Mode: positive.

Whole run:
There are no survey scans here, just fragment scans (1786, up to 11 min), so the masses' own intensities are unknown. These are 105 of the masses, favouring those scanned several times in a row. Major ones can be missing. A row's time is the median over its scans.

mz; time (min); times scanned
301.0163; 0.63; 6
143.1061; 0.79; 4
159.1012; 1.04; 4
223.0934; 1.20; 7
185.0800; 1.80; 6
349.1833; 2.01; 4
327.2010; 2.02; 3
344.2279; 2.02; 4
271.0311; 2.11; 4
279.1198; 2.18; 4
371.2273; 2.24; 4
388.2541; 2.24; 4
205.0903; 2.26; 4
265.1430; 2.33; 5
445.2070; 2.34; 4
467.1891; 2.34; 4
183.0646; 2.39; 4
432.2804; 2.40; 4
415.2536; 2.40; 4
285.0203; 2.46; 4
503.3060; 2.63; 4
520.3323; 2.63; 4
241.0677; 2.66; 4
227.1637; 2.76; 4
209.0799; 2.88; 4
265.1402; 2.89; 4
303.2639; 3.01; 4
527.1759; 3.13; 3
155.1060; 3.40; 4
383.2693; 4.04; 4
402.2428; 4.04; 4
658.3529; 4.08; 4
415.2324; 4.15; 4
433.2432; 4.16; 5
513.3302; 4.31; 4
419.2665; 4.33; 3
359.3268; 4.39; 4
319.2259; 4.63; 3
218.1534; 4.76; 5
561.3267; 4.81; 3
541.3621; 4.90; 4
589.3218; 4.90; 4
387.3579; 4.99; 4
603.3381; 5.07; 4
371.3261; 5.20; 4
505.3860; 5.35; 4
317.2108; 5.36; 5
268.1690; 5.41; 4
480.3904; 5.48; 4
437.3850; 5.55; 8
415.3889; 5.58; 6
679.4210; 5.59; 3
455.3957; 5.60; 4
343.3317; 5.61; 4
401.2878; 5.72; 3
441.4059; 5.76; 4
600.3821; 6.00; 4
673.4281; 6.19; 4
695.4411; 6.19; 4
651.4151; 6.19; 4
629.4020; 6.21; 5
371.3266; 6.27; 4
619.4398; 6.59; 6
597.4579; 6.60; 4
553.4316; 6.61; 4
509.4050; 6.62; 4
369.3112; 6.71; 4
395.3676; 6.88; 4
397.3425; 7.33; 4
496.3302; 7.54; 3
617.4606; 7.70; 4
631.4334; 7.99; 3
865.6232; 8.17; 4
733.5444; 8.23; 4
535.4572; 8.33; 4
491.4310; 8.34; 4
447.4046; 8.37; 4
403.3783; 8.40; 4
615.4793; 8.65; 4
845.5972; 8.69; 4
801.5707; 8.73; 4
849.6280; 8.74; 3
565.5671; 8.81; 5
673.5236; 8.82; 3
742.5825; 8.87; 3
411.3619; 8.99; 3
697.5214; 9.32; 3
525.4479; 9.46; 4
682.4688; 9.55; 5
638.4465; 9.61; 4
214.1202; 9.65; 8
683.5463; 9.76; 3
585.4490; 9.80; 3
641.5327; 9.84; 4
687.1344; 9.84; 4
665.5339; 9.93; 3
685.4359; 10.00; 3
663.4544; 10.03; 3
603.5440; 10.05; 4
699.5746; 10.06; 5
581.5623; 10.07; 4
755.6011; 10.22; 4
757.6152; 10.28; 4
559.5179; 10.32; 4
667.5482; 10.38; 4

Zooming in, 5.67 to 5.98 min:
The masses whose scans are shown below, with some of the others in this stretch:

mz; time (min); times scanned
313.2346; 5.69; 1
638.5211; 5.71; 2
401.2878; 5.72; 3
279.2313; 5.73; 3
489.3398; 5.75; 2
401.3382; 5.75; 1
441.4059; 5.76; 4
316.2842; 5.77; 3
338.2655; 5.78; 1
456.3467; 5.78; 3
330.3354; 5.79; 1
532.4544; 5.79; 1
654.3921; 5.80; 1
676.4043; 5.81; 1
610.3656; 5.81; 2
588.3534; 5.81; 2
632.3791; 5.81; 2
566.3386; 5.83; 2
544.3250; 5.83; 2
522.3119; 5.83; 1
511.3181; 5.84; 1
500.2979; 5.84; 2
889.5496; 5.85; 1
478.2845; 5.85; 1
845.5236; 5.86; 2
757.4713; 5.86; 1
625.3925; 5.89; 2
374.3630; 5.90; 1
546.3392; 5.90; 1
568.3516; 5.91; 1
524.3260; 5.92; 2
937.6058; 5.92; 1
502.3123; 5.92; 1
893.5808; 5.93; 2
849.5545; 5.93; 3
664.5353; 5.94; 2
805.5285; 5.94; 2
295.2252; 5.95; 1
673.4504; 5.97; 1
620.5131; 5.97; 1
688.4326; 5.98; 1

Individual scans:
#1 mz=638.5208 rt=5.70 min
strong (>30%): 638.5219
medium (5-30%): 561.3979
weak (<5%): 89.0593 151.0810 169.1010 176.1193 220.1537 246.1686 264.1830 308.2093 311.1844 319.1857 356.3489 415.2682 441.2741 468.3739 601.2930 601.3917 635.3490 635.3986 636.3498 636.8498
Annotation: Fragments with one fitting formula: 169.1010 C13H13+, 89.0593 C4H9O2+. Often a marker: 89.0593 (polyethylene glycol unit); isomers are possible.

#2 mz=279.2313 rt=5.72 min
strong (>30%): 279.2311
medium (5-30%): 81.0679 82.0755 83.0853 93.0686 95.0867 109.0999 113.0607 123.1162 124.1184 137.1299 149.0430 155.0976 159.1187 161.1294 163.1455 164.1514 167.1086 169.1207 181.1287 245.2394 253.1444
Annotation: Composition C18H31O2+; not identified further.

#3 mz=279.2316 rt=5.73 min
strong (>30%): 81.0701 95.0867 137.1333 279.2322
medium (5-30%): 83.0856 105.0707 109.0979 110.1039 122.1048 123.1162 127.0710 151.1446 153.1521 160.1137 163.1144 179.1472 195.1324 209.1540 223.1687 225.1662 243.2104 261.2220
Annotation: Mass differences fit 2 H2O to 243.2104, C4H8 to 223.1687. Fragments with one fitting formula: 123.1162 C9H15+, 83.0856 C6H11+, 81.0701 C6H9+.

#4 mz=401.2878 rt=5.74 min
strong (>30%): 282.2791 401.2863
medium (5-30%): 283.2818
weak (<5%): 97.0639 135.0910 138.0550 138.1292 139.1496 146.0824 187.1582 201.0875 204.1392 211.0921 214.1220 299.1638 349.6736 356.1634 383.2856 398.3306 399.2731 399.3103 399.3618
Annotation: Composition C20H42NaO6+; not identified further. Another ion of the same compound would help confirm this.

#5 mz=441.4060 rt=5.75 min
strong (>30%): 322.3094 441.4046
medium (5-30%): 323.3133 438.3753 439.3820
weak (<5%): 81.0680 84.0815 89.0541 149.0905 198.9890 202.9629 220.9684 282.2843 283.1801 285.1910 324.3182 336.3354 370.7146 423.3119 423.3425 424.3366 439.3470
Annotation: Best ion formula, uncertain: C26H53N2O3+. A better scan would help confirm this.
Annotated peaks: 441.4046 C26H53N2O3+ (precursor) | 322.3094 C21H40NO+ (C5H13NO2 lost)

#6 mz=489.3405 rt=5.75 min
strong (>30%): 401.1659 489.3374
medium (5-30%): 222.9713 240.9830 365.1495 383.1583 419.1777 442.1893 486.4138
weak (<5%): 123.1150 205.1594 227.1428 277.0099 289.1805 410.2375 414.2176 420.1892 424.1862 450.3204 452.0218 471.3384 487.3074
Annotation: Best ion formula, uncertain: C24H50NaO8+. Another ion of the same compound would help confirm this.

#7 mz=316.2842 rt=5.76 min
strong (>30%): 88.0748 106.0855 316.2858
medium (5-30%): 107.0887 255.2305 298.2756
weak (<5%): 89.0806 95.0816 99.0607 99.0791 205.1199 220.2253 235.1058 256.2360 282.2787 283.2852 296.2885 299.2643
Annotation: Ranked ion formulas (unconfirmed): C18H38NO3+, score 0.92. If right, neutral C18H37NO3, [M+H]+. Under C18H38NO3+: assigned product ions: 255.2305 C16H31O2+, 106.0855 C4H12NO2+, 88.0748 C4H10NO+.

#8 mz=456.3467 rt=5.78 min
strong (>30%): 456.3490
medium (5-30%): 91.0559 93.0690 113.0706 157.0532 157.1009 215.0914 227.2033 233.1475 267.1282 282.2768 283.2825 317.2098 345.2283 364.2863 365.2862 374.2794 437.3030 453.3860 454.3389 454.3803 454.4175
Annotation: Fragments with one fitting formula: 157.1009 C12H13+, 113.0706 C5H9N2O+, 93.0690 C7H9+.

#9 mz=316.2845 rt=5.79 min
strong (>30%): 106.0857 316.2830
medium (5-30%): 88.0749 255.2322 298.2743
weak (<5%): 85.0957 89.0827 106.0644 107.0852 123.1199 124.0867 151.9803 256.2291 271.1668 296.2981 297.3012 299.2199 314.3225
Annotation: Likely formula C18H37NO3 ([M+H]+, ion C18H38NO3+). A better scan would help confirm this.
Candidates for C18H37NO3 [M+H]+, with the chance of each: N,N-bis(2-hydroxyethyl)tetradecanamide, CCCCCCCCCCCCCC(=O)N(CCO)CCO, p=0.19 | none of these, p=0.81
Annotated peaks: 316.2830 C18H38NO3+ (precursor) | 107.0852 C8H11+ | 106.0857 C4H12NO2+ | 88.0749 C4H10NO+

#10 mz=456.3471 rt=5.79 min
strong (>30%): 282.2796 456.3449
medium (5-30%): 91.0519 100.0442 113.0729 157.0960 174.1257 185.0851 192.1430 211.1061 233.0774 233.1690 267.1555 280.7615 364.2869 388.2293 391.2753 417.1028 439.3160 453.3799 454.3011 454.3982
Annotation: Best ion formula, uncertain: C29H46NO3+.

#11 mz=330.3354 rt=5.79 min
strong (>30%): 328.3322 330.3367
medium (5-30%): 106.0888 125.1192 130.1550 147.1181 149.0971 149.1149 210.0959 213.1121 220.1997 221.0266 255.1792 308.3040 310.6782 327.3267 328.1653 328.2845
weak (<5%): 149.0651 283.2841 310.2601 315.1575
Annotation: Best ion formula, uncertain: C20H44NO2+. A better scan would help confirm this.

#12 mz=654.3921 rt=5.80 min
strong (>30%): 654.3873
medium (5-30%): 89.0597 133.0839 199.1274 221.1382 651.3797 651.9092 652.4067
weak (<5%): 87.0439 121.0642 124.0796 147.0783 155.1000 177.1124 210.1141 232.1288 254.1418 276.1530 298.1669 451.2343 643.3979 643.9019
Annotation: Fragments with one fitting formula: 121.0642 C8H9O+, 89.0597 C4H9O2+, 87.0439 C4H7O2+. Often a marker: 89.0597 (polyethylene glycol unit); isomers are possible.

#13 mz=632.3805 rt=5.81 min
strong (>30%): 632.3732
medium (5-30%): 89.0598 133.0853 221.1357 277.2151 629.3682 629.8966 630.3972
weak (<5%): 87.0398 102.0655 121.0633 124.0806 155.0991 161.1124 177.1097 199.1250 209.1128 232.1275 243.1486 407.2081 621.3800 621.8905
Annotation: Fragments with one fitting formula: 133.0853 C6H13O3+, 102.0655 C3H8N3O+, 89.0598 C4H9O2+. Often a marker: 133.0853 (polyethylene glycol unit), 89.0598 (polyethylene glycol unit); isomers are possible.

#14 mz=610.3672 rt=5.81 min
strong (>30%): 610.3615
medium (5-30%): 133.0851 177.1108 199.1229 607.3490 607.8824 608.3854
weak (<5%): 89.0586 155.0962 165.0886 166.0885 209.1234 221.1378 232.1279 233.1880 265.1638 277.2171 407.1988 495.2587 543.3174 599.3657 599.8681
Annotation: Fragments with one fitting formula: 133.0851 C6H13O3+, 89.0586 C4H9O2+. Often a marker: 133.0851 (polyethylene glycol unit), 89.0586 (polyethylene glycol unit); isomers are possible.

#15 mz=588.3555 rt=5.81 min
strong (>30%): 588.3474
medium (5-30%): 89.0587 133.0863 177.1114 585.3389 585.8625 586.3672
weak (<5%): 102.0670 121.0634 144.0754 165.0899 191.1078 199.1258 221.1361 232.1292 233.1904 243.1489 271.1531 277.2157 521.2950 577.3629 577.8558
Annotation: Fragments with one fitting formula: 144.0754 C5H10N3O2+, 89.0587 C4H9O2+. Often a marker: 89.0587 (polyethylene glycol unit); isomers are possible.

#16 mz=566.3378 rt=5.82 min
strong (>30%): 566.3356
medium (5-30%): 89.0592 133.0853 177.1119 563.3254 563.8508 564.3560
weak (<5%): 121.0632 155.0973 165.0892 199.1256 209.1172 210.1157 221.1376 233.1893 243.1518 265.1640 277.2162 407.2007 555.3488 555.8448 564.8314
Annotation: Fragments with one fitting formula: 133.0853 C6H13O3+, 89.0592 C4H9O2+. Often a marker: 133.0853 (polyethylene glycol unit), 89.0592 (polyethylene glycol unit); isomers are possible.

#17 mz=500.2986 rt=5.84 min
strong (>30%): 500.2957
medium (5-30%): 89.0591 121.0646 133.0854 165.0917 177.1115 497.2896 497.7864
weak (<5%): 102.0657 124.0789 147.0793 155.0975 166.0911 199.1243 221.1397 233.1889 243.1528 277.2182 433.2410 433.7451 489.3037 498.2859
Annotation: Fragments with one fitting formula: 133.0854 C6H13O3+, 121.0646 C8H9O+, 102.0657 C3H8N3O+, 89.0591 C4H9O2+. Often a marker: 133.0854 (polyethylene glycol unit), 89.0591 (polyethylene glycol unit); isomers are possible.

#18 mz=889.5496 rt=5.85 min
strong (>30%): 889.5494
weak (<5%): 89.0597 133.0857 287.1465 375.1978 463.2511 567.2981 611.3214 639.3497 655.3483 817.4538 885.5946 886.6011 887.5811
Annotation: Fragments with one fitting formula: 133.0857 C6H13O3+, 89.0597 C4H9O2+. Often a marker: 133.0857 (polyethylene glycol unit), 89.0597 (polyethylene glycol unit); isomers are possible.

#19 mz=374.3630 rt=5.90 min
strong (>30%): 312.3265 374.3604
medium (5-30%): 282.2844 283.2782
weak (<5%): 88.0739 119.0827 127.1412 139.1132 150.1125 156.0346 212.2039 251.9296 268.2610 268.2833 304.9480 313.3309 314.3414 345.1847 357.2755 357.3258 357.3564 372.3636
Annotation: Best ion formula, uncertain: C22H48NO3+.

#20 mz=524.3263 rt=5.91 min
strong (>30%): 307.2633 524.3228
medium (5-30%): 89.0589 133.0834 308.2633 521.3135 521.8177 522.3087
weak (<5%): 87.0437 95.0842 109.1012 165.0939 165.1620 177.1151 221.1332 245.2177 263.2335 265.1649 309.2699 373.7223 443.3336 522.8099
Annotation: Fragments with one fitting formula: 109.1012 C8H13+, 89.0589 C4H9O2+, 87.0437 C4H7O2+. Often a marker: 89.0589 (polyethylene glycol unit); isomers are possible.

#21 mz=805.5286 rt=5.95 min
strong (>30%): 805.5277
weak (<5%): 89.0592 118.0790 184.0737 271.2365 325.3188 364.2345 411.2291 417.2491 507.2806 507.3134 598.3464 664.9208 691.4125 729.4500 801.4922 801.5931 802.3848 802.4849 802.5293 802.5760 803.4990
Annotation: Fragments with one fitting formula: 89.0592 C4H9O2+. Often a marker: 89.0592 (polyethylene glycol unit); isomers are possible.

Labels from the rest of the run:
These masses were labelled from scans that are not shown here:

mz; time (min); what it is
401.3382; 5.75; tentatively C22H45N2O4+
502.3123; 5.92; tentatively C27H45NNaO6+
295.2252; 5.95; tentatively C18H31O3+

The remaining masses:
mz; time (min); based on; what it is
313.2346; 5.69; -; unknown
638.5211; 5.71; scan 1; unknown
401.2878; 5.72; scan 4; probably C20H42NaO6+
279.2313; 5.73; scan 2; probably C18H31O2+
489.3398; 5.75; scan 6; tentatively C24H50NaO8+
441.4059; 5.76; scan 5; tentatively C26H53N2O3+
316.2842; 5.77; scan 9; probably C18H37NO3 [M+H]+
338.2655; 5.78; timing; probably [M+Na]+ of the molecule that gives 316.2842 (C18H37NO3)
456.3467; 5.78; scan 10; tentatively C29H46NO3+
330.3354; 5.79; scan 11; tentatively C20H44NO2+
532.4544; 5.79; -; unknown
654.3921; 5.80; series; likely an ethoxylated polymer, in a series with steps of C2H4O
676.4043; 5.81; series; likely an ethoxylated polymer, in a series with steps of C2H4O
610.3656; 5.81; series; likely an ethoxylated polymer, in a series with steps of C2H4O
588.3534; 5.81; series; likely an ethoxylated polymer, in a series with steps of C2H4O
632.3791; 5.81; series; likely an ethoxylated polymer, in a series with steps of C2H4O
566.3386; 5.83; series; likely an ethoxylated polymer, in a series with steps of C2H4O
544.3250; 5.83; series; likely an ethoxylated polymer, in a series with steps of C2H4O
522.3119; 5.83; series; likely an ethoxylated polymer, in a series with steps of C2H4O
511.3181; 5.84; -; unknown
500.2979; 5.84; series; likely an ethoxylated polymer, in a series with steps of C2H4O
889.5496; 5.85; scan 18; unknown
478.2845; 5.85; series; likely an ethoxylated polymer, in a series with steps of C2H4O
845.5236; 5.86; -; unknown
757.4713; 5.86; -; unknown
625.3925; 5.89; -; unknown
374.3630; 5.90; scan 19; tentatively C22H48NO3+
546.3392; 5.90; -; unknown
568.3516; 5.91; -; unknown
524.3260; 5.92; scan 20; unknown
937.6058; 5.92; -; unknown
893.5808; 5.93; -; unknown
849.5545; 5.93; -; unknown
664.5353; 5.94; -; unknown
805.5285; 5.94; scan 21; unknown
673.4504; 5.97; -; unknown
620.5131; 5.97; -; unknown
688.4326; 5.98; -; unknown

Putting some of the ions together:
- At 5.77 min, 2 masses probably come from one molecule, C18H37NO3: 316.2842 [M+H]+ and 338.2655 [M+Na]+.